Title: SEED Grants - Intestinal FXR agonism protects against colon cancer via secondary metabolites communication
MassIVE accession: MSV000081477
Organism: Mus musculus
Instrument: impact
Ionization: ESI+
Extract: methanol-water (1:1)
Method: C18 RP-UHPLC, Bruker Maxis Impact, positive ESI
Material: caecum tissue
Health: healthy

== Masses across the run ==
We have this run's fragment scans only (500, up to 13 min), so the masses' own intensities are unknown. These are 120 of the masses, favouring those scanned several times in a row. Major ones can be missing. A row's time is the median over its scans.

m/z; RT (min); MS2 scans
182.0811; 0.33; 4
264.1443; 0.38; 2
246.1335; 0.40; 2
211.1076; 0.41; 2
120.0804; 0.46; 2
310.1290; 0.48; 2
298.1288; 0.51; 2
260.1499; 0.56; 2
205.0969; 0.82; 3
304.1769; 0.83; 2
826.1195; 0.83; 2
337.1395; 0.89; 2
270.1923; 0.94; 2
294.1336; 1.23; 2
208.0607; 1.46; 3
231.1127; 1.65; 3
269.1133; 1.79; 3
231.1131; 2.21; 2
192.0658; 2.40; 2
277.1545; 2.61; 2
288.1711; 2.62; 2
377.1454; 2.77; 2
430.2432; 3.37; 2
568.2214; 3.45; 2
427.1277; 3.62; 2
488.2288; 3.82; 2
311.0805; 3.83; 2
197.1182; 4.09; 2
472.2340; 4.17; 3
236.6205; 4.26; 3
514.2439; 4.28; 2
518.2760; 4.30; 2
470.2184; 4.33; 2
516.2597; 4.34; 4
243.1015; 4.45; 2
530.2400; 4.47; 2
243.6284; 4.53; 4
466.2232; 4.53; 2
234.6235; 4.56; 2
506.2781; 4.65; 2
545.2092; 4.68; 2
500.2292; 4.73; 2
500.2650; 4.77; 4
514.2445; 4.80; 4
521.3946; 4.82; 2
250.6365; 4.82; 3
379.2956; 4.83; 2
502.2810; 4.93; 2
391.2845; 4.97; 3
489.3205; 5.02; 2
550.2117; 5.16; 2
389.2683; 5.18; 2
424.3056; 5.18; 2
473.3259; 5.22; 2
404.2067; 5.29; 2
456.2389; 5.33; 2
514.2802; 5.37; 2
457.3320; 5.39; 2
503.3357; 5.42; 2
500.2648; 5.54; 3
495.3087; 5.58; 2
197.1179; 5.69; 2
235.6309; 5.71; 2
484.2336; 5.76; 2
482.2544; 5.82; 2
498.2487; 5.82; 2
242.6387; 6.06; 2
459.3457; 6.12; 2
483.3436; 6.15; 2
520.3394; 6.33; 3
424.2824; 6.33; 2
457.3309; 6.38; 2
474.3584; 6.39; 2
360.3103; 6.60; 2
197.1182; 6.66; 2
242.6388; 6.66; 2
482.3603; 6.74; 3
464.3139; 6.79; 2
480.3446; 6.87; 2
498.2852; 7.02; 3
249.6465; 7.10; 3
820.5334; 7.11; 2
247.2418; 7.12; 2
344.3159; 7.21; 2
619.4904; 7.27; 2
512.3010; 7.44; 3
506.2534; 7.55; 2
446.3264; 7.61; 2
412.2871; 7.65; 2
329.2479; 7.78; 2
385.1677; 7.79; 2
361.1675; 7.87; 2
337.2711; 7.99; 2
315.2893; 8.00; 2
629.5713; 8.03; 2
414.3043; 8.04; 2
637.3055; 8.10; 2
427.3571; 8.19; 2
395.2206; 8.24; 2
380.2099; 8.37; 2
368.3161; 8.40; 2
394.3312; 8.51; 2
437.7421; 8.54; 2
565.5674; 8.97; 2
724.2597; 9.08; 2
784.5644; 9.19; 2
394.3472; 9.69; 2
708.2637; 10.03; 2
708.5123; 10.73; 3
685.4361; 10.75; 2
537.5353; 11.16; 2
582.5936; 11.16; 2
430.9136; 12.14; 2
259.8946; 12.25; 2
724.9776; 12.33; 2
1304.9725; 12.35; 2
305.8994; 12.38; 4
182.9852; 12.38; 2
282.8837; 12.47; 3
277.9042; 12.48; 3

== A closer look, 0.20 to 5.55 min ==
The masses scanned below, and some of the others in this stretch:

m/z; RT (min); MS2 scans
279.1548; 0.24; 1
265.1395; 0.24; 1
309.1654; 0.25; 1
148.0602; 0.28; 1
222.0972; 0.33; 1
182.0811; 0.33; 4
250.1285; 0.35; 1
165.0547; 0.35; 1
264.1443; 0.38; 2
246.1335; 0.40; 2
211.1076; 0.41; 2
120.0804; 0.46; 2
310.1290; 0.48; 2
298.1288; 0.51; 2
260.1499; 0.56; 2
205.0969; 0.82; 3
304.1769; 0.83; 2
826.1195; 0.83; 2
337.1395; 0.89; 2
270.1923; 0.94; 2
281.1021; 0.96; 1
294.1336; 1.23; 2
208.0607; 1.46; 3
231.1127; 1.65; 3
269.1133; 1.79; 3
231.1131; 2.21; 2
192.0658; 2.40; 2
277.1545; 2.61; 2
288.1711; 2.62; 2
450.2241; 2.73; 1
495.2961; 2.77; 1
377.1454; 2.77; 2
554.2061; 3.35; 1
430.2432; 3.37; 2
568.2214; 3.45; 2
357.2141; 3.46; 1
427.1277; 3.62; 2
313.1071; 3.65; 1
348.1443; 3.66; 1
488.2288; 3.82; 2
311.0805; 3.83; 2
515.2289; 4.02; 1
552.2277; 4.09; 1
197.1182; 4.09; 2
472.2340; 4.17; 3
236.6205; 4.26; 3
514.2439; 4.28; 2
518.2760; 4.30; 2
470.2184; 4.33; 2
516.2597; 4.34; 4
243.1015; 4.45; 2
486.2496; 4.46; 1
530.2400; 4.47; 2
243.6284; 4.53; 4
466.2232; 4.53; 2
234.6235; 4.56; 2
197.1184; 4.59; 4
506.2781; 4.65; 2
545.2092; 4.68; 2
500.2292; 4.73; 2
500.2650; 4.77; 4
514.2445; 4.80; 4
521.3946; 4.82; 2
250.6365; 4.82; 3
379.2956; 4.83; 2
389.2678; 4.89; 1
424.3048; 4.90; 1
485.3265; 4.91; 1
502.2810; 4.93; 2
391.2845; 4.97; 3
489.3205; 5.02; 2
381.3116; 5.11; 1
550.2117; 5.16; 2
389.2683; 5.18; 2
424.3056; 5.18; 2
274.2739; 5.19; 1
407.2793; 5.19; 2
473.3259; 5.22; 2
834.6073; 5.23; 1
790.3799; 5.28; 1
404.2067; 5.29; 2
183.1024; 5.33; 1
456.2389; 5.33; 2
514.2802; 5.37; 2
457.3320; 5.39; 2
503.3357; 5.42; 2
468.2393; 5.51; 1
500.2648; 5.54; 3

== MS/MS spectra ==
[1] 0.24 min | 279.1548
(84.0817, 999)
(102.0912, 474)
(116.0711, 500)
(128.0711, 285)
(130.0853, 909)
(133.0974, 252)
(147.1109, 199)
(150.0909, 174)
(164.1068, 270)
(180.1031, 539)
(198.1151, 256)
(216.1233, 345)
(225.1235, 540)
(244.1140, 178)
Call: C11H23N2O6+; most likely C11H22N2O6 as [M+H]+. No structure assigned. Likely class: Carboxylic acids and derivatives.
Ranked candidates for C11H22N2O6 [M+H]+:
  NC(CCCCNCC(=O)C(O)C(O)CO)C(=O)O 0.33
  NC(CCCCNCC1(O)OCC(O)C1O)C(=O)O 0.26
  none of these 0.41
Peak assignments:
  225.1235: C11H17N2O3+ (3 H2O lost)
  216.1233: C10H18NO4+ (CH5NO2 lost)
  164.1068: C10H14NO+
  150.0909: C9H12NO+
  133.0974: C5H13N2O2+
  130.0853: C6H12NO2+
  128.0711: C6H10NO2+
  116.0711: C5H10NO2+
  102.0912: C5H12NO+

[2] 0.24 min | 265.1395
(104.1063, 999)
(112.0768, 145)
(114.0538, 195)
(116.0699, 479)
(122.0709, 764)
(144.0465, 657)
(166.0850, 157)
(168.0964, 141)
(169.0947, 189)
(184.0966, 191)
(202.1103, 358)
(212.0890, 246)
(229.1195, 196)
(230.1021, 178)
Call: Tentative composition C10H21N2O6+. A better scan would help confirm this.

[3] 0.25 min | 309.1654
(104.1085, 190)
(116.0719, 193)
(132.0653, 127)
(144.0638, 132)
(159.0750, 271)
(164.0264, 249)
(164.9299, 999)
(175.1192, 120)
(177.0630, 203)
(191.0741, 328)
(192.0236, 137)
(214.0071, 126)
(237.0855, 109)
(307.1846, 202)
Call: Composition C12H25N2O7+; not identified further. A better scan would help confirm this. Some main peaks are unassigned, so the spectrum may be mixed.

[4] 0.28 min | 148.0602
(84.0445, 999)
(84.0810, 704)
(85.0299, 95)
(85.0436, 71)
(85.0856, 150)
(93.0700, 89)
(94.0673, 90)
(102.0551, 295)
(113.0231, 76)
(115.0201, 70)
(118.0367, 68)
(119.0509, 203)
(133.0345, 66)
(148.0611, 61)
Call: C5H9NO4, seen as [M+H]+; assigned to glutamic acid, NC(CCC(=O)O)C(=O)O. Likely class: Carboxylic acids and derivatives. A better scan would help confirm this.
Ranked candidates for C5H9NO4 [M+H]+:
  glutamic acid, NC(CCC(=O)O)C(=O)O 0.92
  none of these 0.08
Peak assignments:
  148.0611: C5H10NO4+ precursor
  113.0231: C5H5O3+ (H2O + NH3 lost)
  102.0551: C4H8NO2+ (CH2O2 lost)
  84.0445: C4H6NO+ (CH2O2 + H2O lost)

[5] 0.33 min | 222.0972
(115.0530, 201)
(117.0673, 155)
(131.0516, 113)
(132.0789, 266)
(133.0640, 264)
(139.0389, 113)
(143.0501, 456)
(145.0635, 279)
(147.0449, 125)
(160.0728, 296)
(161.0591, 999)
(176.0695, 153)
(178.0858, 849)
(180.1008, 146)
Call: Composition C8H16NO6+; not identified further. A better scan would help confirm this. Some main peaks are unassigned, so the spectrum may be mixed.

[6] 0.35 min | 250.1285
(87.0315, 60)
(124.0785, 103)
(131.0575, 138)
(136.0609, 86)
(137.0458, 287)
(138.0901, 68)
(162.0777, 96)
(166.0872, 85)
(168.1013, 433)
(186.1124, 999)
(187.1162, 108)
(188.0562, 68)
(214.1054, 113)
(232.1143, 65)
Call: Tentative composition C10H20NO6+.
Ranked candidates for C10H19NO6 [M+H]+:
  CC(C)C(NCC(=O)C(O)C(O)CO)C(=O)O 0.41
  none of these 0.59
Peak assignments:
  186.1124: C9H16NO3+ (CH2O2 + H2O lost)
  168.1013: C9H14NO2+
  136.0609: C4H10NO4+

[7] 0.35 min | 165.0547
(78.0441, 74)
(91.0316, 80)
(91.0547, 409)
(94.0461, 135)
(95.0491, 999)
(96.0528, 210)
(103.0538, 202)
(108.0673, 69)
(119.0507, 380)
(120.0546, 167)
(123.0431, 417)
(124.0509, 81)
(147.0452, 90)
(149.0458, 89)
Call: Composition C9H9O3+; not identified further. A better scan would help confirm this.
Peak assignments:
  123.0431: C7H7O2+ (C2H2O lost)
  103.0538: C8H7+ (CH2O3 lost)
  95.0491: C6H7O+ (C3H2O2 lost)
  91.0547: C7H7+ (C2H2O3 lost)

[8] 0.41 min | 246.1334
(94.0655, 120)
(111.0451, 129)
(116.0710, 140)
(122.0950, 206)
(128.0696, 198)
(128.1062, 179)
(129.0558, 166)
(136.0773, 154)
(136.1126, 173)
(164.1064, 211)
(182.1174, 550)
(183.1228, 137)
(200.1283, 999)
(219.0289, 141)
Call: Tentatively CC(C)CC(C(=O)O)N1CC(O)CC1C(=O)O or a related isomer (C11H19NO5, [M+H]+). Likely class: Carboxylic acids and derivatives.
Ranked candidates for C11H19NO5 [M+H]+:
  CC(C)CC(C(=O)O)N1CC(O)CC1C(=O)O 0.42
  CC(=O)C(CCC(=O)O)NC(C(=O)O)C(C)C (in silico) 0.03
  none of these 0.55
Peak assignments:
  200.1283: C10H18NO3+ (CH2O2 lost)
  182.1174: C10H16NO2+ (CH2O2 + H2O lost)
  164.1064: C10H14NO+
  136.1126: C9H14N+
  128.1062: C7H14NO+
  128.0696: C6H10NO2+
  116.0710: C5H10NO2+
  94.0655: C6H8N+

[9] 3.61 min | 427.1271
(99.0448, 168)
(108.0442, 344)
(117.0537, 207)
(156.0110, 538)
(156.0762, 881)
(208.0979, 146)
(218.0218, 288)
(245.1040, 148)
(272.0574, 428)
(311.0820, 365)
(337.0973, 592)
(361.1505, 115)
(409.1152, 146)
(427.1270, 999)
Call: C17H23N4O7S+; most likely C17H22N4O7S as [M+H]+. No structure assigned. Likely class: Benzene and substituted derivatives.
Peak assignments:
  427.1270: C17H23N4O7S+ precursor
  409.1152: C17H21N4O6S+ (H2O lost)
  361.1505: C17H21N4O5+ (H2O2S lost)
  311.0820: C14H17NO5S+•
  272.0574: C11H14NO5S+
  156.0762: C6H10N3O2+
  156.0110: C6H6NO2S+
  117.0537: C5H9O3+
  108.0442: C6H6NO+
  99.0448: C5H7O2+

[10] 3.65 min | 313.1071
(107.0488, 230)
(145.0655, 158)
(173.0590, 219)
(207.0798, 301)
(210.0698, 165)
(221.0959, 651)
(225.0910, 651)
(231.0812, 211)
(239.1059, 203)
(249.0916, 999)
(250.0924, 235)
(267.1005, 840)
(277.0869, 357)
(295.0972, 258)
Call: C18H17O5+; most likely C18H16O5 as [M+H]+. No structure assigned.
Peak assignments:
  295.0972: C18H15O4+ (H2O lost)
  267.1005: C17H15O3+ (CH2O2 lost)
  249.0916: C17H13O2+ (CH2O2 + H2O lost)
  239.1059: C16H15O2+ (C2H2O3 lost)
  231.0812: C17H11O+
  225.0910: C15H13O2+ (C3H4O3 lost)
  221.0959: C16H13O+ (C2H4O4 lost)
  207.0798: C15H11O+
  173.0590: C11H9O2+
  145.0655: C10H9O+
  107.0488: C7H7O+

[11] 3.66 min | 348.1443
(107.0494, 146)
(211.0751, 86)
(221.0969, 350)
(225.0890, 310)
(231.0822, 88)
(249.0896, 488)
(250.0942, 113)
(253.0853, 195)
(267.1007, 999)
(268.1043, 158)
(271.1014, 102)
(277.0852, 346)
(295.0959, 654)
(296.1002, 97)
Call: C18H22NO6+; most likely C18H18O6 as [M+NH4]+. No structure assigned.
Peak assignments:
  295.0959: C18H15O4+ (2 H2O + NH3 lost)
  277.0852: C18H13O3+
  267.1007: C17H15O3+
  253.0853: C16H13O3+
  249.0896: C17H13O2+
  211.0751: C14H11O2+
  107.0494: C7H7O+

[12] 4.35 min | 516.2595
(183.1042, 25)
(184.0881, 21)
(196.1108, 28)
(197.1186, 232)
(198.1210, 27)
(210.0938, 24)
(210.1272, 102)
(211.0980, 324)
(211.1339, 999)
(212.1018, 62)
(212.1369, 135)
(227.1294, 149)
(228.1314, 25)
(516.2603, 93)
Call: Tentative composition C28H38NO8+. A better scan would help confirm this.

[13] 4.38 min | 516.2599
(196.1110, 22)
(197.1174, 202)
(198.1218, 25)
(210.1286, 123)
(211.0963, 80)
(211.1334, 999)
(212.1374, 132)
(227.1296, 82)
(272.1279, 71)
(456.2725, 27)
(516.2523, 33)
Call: Tentative composition C28H38NO8+. A better scan would help confirm this.
Peak assignments:
  516.2523: C28H38NO8+ precursor
  272.1279: C16H18NO3+
  211.1334: C12H19O3+
  211.0963: C11H15O4+
  197.1174: C11H17O3+

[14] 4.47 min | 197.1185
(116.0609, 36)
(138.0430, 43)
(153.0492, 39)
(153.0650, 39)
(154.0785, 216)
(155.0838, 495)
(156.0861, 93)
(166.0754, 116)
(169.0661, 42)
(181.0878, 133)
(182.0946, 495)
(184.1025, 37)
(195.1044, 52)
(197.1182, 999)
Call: Mass differences fit CH5N to 166.0754.

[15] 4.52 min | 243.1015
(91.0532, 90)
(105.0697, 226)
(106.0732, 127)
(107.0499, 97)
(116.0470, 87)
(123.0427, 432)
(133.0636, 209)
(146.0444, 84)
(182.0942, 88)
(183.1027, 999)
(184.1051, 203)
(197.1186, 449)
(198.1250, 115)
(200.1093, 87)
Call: C15H15O3+; most likely C15H14O3 as [M+H]+. No structure assigned.

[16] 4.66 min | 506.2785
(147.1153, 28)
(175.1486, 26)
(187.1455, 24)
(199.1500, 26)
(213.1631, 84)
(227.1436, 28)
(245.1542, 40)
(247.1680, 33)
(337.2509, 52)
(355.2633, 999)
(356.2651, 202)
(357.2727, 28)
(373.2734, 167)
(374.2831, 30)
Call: Composition C24H44NO8S+; not identified further. A better scan would help confirm this.

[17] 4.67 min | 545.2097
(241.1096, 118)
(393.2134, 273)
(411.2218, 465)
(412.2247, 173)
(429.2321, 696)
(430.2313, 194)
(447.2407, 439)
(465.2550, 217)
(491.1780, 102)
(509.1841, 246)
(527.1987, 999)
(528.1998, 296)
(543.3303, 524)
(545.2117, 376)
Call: Mass differences fit H2O to 527.1987, 3 H2O to 491.1780.

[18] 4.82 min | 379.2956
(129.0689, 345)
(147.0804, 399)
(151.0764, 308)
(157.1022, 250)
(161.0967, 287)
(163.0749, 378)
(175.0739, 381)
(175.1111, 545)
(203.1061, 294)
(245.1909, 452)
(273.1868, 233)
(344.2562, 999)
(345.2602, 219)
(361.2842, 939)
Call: C22H39N2O3+; most likely C22H38N2O3 as [M+H]+. No structure assigned.
Peak assignments:
  361.2842: C22H37N2O2+ (H2O lost)
  344.2562: C22H34NO2+ (H2O + NH3 lost)
  203.1061: C13H15O2+
  175.1111: C12H15O+
  163.0749: C10H11O2+
  161.0967: C11H13O+
  147.0804: C10H11O+
  129.0689: C10H9+

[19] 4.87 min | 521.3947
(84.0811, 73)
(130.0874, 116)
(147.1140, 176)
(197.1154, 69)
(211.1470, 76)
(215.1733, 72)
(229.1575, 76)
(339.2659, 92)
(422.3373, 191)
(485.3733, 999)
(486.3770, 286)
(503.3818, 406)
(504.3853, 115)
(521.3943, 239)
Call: [M+H]+ of C30H52N2O5; probably Lys-DCA, CC(CCC(=O)NC(CCCCN)C(=O)O)C1CCC2C3CCC4CC(O)CCC4(C)C3CC(O)C12C or a near isomer. Likely class: Steroids and steroid derivatives.
Ranked candidates for C30H52N2O5 [M+H]+:
  Lys-DCA, CC(CCC(=O)NC(CCCCN)C(=O)O)C1CCC2C3CCC4CC(O)CCC4(C)C3CC(O)C12C 0.14
  CC(CCC(=O)NCCCCC(N)C(=O)O)C1CCC2C3CCC4CC(O)CCC4(C)C3CC(O)C12C 0.03
  none of these 0.83
Peak assignments:
  521.3943: C30H53N2O5+ precursor
  503.3818: C30H51N2O4+ (H2O lost)
  485.3733: C30H49N2O3+ (2 H2O lost)
  422.3373: C26H46O4+•
  229.1575: C16H21O+
  211.1470: C16H19+
  84.0811: C5H10N+

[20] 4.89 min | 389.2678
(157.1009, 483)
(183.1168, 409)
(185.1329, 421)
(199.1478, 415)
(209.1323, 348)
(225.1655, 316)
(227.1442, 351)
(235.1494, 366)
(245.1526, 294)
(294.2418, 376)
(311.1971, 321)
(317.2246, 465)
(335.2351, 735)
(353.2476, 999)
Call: Composition C24H37O4+; not identified further. Likely class: Steroids and steroid derivatives.
Peak assignments:
  353.2476: C24H33O2+ (2 H2O lost)
  335.2351: C24H31O+ (3 H2O lost)
  317.2246: C24H29+
  245.1526: C16H21O2+
  209.1323: C16H17+
  199.1478: C15H19+
  185.1329: C14H17+
  183.1168: C14H15+
  157.1009: C12H13+

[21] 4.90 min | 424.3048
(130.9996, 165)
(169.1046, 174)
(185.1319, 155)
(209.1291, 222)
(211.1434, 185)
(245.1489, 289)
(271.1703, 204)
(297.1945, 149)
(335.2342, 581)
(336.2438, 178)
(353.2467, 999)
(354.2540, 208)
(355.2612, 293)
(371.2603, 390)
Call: Tentatively 7-Ketodeoxycholic acid, CC(CCC(=O)O)C1CCC2C3C(=O)CC4CC(O)CCC4(C)C3CC(O)C12C or a related isomer (C24H38O5, [M+NH4]+).

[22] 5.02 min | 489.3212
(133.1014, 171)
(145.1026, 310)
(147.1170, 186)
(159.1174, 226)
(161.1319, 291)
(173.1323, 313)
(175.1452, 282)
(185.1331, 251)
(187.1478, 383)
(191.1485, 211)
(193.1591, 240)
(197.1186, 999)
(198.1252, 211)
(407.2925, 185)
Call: Composition C29H45O6+; not identified further. A better scan would help confirm this.
Ranked candidates for C29H44O6 [M+H]+:
  CC1(C)CCC2(C(=O)O)CCC3=C(CCC4C3(C)CCC3C4(C)CC(O)C(O)C3(C)C(=O)O)C2C1 0.28
  none of these 0.72
Peak assignments:
  407.2925: C28H39O2+
  193.1591: C13H21O+
  187.1478: C14H19+
  185.1331: C14H17+
  173.1323: C13H17+
  161.1319: C12H17+
  159.1174: C12H15+
  147.1170: C11H15+
  133.1014: C10H13+

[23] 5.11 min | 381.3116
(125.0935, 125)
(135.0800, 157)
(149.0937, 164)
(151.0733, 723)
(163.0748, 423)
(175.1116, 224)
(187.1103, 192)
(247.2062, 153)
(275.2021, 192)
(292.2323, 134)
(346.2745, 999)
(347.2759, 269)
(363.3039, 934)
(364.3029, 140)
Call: Composition C22H41N2O3+; not identified further. A better scan would help confirm this.

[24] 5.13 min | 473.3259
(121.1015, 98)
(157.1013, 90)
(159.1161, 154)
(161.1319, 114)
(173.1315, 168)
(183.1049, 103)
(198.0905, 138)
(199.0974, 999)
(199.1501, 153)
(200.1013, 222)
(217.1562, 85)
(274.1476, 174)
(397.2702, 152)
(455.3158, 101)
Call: Composition C29H45O5+; not identified further. A better scan would help confirm this.

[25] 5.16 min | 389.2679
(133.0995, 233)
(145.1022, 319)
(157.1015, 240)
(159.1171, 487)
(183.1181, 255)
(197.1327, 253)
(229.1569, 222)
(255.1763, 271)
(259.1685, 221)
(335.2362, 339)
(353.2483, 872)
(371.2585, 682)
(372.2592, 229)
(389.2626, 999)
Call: Mass differences fit 3 H2O to 335.2362. Tentative formulas, best first: C24H37O4+ 0.94. Under C24H37O4+: fragments: 371.2585 C24H35O3+, 353.2483 C24H33O2+, 335.2362 C24H31O+, 259.1685 C17H23O2+, 197.1327 C15H17+, 159.1171 C12H15+, 157.1015 C12H13+.

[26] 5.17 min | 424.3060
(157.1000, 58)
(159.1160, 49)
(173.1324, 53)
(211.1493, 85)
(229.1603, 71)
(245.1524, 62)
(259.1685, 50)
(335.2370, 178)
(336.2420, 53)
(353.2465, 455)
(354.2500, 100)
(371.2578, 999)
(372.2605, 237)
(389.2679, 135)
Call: [M+NH4]+ of C24H38O5; probably 3-Dehydrocholic acid, CC(CCC(=O)O)C1CCC2C3C(O)CC4CC(=O)CCC4(C)C3CC(O)C12C or a near isomer. Likely class: Steroids and steroid derivatives.
Ranked candidates for C24H38O5 [M+NH4]+:
  3-Dehydrocholic acid, CC(CCC(=O)O)C1CCC2C3C(O)CC4CC(=O)CCC4(C)C3CC(O)C12C 0.38
  none of these 0.62
Peak assignments:
  389.2679: C24H37O4+ (H2O + NH3 lost)
  371.2578: C24H35O3+ (2 H2O + NH3 lost)
  353.2465: C24H33O2+
  335.2370: C24H31O+
  173.1324: C13H17+
  159.1160: C12H15+
  157.1000: C12H13+

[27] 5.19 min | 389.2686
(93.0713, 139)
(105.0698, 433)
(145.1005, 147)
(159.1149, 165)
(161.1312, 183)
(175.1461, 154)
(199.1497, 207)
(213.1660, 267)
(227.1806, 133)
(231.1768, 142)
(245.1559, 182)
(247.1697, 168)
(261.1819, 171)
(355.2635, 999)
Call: Appears at about the same time as scan 26, and the two masses fit one molecule, C24H38O5, as [M+NH4]+ there and [M+H-H2O]+ here. That would make the ion C24H37O4+.

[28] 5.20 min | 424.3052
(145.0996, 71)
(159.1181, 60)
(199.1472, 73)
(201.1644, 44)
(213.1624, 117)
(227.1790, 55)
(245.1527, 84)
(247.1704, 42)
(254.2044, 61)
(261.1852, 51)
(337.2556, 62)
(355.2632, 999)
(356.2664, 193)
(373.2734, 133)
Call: Composition C24H42NO5+; not identified further. A better scan would help confirm this.

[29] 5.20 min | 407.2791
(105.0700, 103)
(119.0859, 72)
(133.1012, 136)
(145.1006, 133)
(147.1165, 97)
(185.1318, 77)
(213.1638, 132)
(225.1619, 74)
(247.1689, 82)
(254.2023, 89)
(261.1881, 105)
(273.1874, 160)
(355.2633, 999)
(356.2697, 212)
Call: Elutes with scan 26, and the two masses fit one molecule, C24H38O5, as [M+NH4]+ there and [M+H]+ here. So this ion is probably C24H39O5+.

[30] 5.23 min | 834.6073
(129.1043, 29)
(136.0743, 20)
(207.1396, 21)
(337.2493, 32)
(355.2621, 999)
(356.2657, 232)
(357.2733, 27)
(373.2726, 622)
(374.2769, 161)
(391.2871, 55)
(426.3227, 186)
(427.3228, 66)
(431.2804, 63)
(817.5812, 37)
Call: Composition C48H84NO10+; not identified further. Likely class: Steroids and steroid derivatives.
Peak assignments:
  426.3227: C24H44NO5+
  373.2726: C24H37O3+
  355.2621: C24H35O2+

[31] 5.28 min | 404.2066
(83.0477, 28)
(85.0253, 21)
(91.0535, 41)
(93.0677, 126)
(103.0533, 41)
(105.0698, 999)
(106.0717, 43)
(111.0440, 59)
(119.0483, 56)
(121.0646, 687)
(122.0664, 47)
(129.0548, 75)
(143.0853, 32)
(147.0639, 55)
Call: C22H30NO6+; most likely C22H26O6 as [M+NH4]+. No structure assigned.
Ranked candidates for C22H26O6 [M+NH4]+:
  Cc1ccc(C2OC3COC(c4ccc(C)cc4)OC3C(C(O)CO)O2)cc1 0.47
  Cc1ccc(C2OCC(C(O)C(O)C3COC(c4ccc(C)cc4)O3)O2)cc1 0.09
  Cc1ccccc1C1OC2COC(c3ccccc3C)OC2C(C(O)CO)O1 0.04
  Cc1ccc(C2OCC(C3OC(c4ccc(C)cc4)OC3C(O)CO)O2)cc1 0.03
  none of these 0.37
Peak assignments:
  129.0548: C6H9O3+
  121.0646: C8H9O+
  119.0483: C8H7O+
  111.0440: C6H7O2+
  105.0698: C8H9+
  103.0533: C8H7+
  91.0535: C7H7+

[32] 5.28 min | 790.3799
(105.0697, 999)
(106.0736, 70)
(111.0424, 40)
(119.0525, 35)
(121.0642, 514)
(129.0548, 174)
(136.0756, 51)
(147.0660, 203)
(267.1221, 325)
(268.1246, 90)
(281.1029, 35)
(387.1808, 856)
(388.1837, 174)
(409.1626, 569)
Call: Appears at about the same time as scan 31, and together they fit one molecule, C22H26O6, as [M+NH4]+ there and [2M+NH4]+ here. That would make the ion C44H56NO12+.
Peak assignments:
  409.1626: C24H25O6+
  387.1808: C22H27O6+
  267.1221: C14H19O5+
  136.0756: C8H10NO+
  129.0548: C6H9O3+
  121.0642: C8H9O+
  105.0697: C8H9+

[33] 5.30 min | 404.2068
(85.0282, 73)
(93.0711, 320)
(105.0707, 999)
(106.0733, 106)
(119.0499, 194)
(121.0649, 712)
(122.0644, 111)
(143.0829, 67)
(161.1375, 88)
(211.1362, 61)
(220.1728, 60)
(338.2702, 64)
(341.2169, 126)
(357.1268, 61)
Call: Tentative composition C22H30NO6+.

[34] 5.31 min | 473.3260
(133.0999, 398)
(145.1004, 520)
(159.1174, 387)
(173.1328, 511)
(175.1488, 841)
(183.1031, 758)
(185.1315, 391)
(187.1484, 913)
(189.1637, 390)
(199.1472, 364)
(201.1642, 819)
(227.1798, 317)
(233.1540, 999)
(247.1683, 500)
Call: C29H45O5+; most likely C29H44O5 as [M+H]+. No structure assigned.
Peak assignments:
  247.1683: C16H23O2+
  233.1540: C15H21O2+
  227.1798: C17H23+
  201.1642: C15H21+
  199.1472: C15H19+
  189.1637: C14H21+
  187.1484: C14H19+
  185.1315: C14H17+
  175.1488: C13H19+
  173.1328: C13H17+
  159.1174: C12H15+
  145.1004: C11H13+

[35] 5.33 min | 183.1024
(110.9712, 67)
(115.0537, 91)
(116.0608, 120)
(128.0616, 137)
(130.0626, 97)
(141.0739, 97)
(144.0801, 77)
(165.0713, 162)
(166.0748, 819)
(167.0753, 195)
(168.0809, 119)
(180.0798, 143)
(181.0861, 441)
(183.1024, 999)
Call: Composition C10H15O3+; not identified further. Possibly formed in the source.

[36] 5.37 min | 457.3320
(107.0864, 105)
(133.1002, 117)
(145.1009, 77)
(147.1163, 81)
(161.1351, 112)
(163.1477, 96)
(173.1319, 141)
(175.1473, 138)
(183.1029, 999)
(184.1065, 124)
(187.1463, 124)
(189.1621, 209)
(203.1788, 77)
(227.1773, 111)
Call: Composition C29H45O4+; not identified further. A better scan would help confirm this.

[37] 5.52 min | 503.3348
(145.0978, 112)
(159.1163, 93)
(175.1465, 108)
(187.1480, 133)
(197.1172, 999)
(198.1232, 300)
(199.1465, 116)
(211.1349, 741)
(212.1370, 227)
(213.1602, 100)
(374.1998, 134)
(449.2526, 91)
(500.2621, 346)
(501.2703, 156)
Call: Tentative composition C30H47O6+. A better scan would help confirm this.

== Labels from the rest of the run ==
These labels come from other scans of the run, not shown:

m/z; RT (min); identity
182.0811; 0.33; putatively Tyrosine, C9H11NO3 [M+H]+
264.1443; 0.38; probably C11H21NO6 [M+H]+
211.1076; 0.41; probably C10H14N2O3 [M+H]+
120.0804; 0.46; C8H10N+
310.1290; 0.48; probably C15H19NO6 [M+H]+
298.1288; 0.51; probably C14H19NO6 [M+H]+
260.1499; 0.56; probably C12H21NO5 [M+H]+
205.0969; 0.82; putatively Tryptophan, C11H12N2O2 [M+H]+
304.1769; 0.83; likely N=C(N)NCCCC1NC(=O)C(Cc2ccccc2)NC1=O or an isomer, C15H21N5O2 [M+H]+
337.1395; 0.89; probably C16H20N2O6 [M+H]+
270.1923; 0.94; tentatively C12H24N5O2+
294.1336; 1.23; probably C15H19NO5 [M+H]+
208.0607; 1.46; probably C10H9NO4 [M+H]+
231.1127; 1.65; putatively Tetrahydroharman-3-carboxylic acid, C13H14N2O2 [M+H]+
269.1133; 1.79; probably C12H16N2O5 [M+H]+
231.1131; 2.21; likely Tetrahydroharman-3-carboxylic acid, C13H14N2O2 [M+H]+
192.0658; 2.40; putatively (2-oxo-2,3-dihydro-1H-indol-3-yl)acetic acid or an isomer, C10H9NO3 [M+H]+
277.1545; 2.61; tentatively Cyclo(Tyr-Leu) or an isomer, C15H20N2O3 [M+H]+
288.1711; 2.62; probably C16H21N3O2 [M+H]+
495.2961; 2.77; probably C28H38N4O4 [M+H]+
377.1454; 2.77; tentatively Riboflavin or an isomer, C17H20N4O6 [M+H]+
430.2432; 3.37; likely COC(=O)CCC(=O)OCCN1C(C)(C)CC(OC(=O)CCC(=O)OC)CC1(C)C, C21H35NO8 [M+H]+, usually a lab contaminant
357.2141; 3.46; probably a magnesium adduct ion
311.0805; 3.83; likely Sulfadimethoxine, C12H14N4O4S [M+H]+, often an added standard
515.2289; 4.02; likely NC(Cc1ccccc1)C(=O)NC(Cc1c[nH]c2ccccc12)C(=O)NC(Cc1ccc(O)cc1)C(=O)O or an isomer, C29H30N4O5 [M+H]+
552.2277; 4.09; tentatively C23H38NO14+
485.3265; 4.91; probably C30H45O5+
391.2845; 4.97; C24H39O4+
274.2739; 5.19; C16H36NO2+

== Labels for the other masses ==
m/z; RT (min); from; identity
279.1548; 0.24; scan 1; probably C11H22N2O6 [M+H]+
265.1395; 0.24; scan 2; tentatively C10H21N2O6+
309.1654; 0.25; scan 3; probably C12H25N2O7+ (the spectrum may be mixed)
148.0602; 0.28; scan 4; likely glutamic acid, C5H9NO4 [M+H]+
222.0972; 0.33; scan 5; probably C8H16NO6+ (the spectrum may be mixed)
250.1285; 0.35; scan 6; tentatively C10H20NO6+
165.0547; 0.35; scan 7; probably C9H9O3+
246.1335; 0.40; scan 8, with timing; tentatively CC(C)CC(C(=O)O)N1CC(O)CC1C(=O)O or an isomer, C11H19NO5 [M+H]+, though it may just be [M+H-H2O]+ of the molecule that gives 264.1443 (C11H21NO6)
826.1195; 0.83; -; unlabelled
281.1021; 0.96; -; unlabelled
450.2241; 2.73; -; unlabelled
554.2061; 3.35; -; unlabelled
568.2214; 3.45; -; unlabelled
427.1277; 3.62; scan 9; probably C17H22N4O7S [M+H]+
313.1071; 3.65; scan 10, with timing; probably [M+H-H2O]+ of the molecule that gives 348.1443 (C18H18O6)
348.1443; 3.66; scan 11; probably C18H18O6 [M+NH4]+
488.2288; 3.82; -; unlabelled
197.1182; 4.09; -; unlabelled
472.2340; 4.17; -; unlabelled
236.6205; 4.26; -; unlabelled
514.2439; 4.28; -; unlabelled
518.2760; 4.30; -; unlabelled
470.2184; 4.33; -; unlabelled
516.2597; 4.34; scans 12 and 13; tentatively C28H38NO8+
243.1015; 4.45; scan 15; probably C15H14O3 [M+H]+
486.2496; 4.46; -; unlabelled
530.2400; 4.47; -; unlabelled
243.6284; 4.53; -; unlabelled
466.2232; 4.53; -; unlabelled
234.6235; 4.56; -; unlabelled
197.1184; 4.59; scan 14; unlabelled
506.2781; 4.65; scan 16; probably C24H44NO8S+
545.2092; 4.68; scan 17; unlabelled
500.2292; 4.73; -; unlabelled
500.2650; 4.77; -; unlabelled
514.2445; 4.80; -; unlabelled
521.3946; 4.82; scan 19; likely Lys-DCA or an isomer, C30H52N2O5 [M+H]+
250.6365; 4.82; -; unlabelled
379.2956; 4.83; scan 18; probably C22H38N2O3 [M+H]+
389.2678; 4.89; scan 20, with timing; probably [M+H-H2O]+ of the molecule that gives 424.3048 (tentatively 7-Ketodeoxycholic acid or an isomer)
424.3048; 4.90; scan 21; tentatively 7-Ketodeoxycholic acid or an isomer, C24H38O5 [M+NH4]+
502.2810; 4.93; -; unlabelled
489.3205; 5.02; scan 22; probably C29H45O6+
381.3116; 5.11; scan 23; probably C22H41N2O3+
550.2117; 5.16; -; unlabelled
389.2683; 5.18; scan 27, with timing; probably [M+H-H2O]+ of the molecule that gives 424.3056 (likely 3-Dehydrocholic acid or an isomer)
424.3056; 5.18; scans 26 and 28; likely 3-Dehydrocholic acid or an isomer, C24H38O5 [M+NH4]+
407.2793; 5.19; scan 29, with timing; probably [M+H]+ of the molecule that gives 424.3056 (likely 3-Dehydrocholic acid or an isomer)
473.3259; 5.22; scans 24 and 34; probably C29H44O5 [M+H]+
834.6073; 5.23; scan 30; C48H84NO10+
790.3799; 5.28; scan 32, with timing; probably [2M+NH4]+ of the molecule that gives 404.2067 (C22H26O6)
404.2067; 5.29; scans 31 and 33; probably C22H26O6 [M+NH4]+
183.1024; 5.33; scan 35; probably C10H15O3+
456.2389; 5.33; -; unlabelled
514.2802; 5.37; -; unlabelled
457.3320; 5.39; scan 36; probably C29H45O4+
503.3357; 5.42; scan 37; tentatively C30H47O6+
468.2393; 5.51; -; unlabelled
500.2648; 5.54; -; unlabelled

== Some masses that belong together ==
- At 3.66 min, 2 masses probably come from one molecule, C18H18O6: 348.1443 [M+NH4]+ and 313.1071 [M+H-H2O]+.
- At 4.90 min, 2 masses probably come from one molecule, tentatively 7-Ketodeoxycholic acid or an isomer (C24H38O5): 424.3048 [M+NH4]+ and 389.2678 [M+H-H2O]+.
- At 5.18 min, 3 masses probably come from one molecule, likely 3-Dehydrocholic acid or an isomer (C24H38O5): 424.3056 [M+NH4]+, 407.2793 [M+H]+ and 389.2683 [M+H-H2O]+.
- At 5.29 min, 2 masses probably come from one molecule, C22H26O6: 404.2067 [M+NH4]+ and 790.3799 [2M+NH4]+.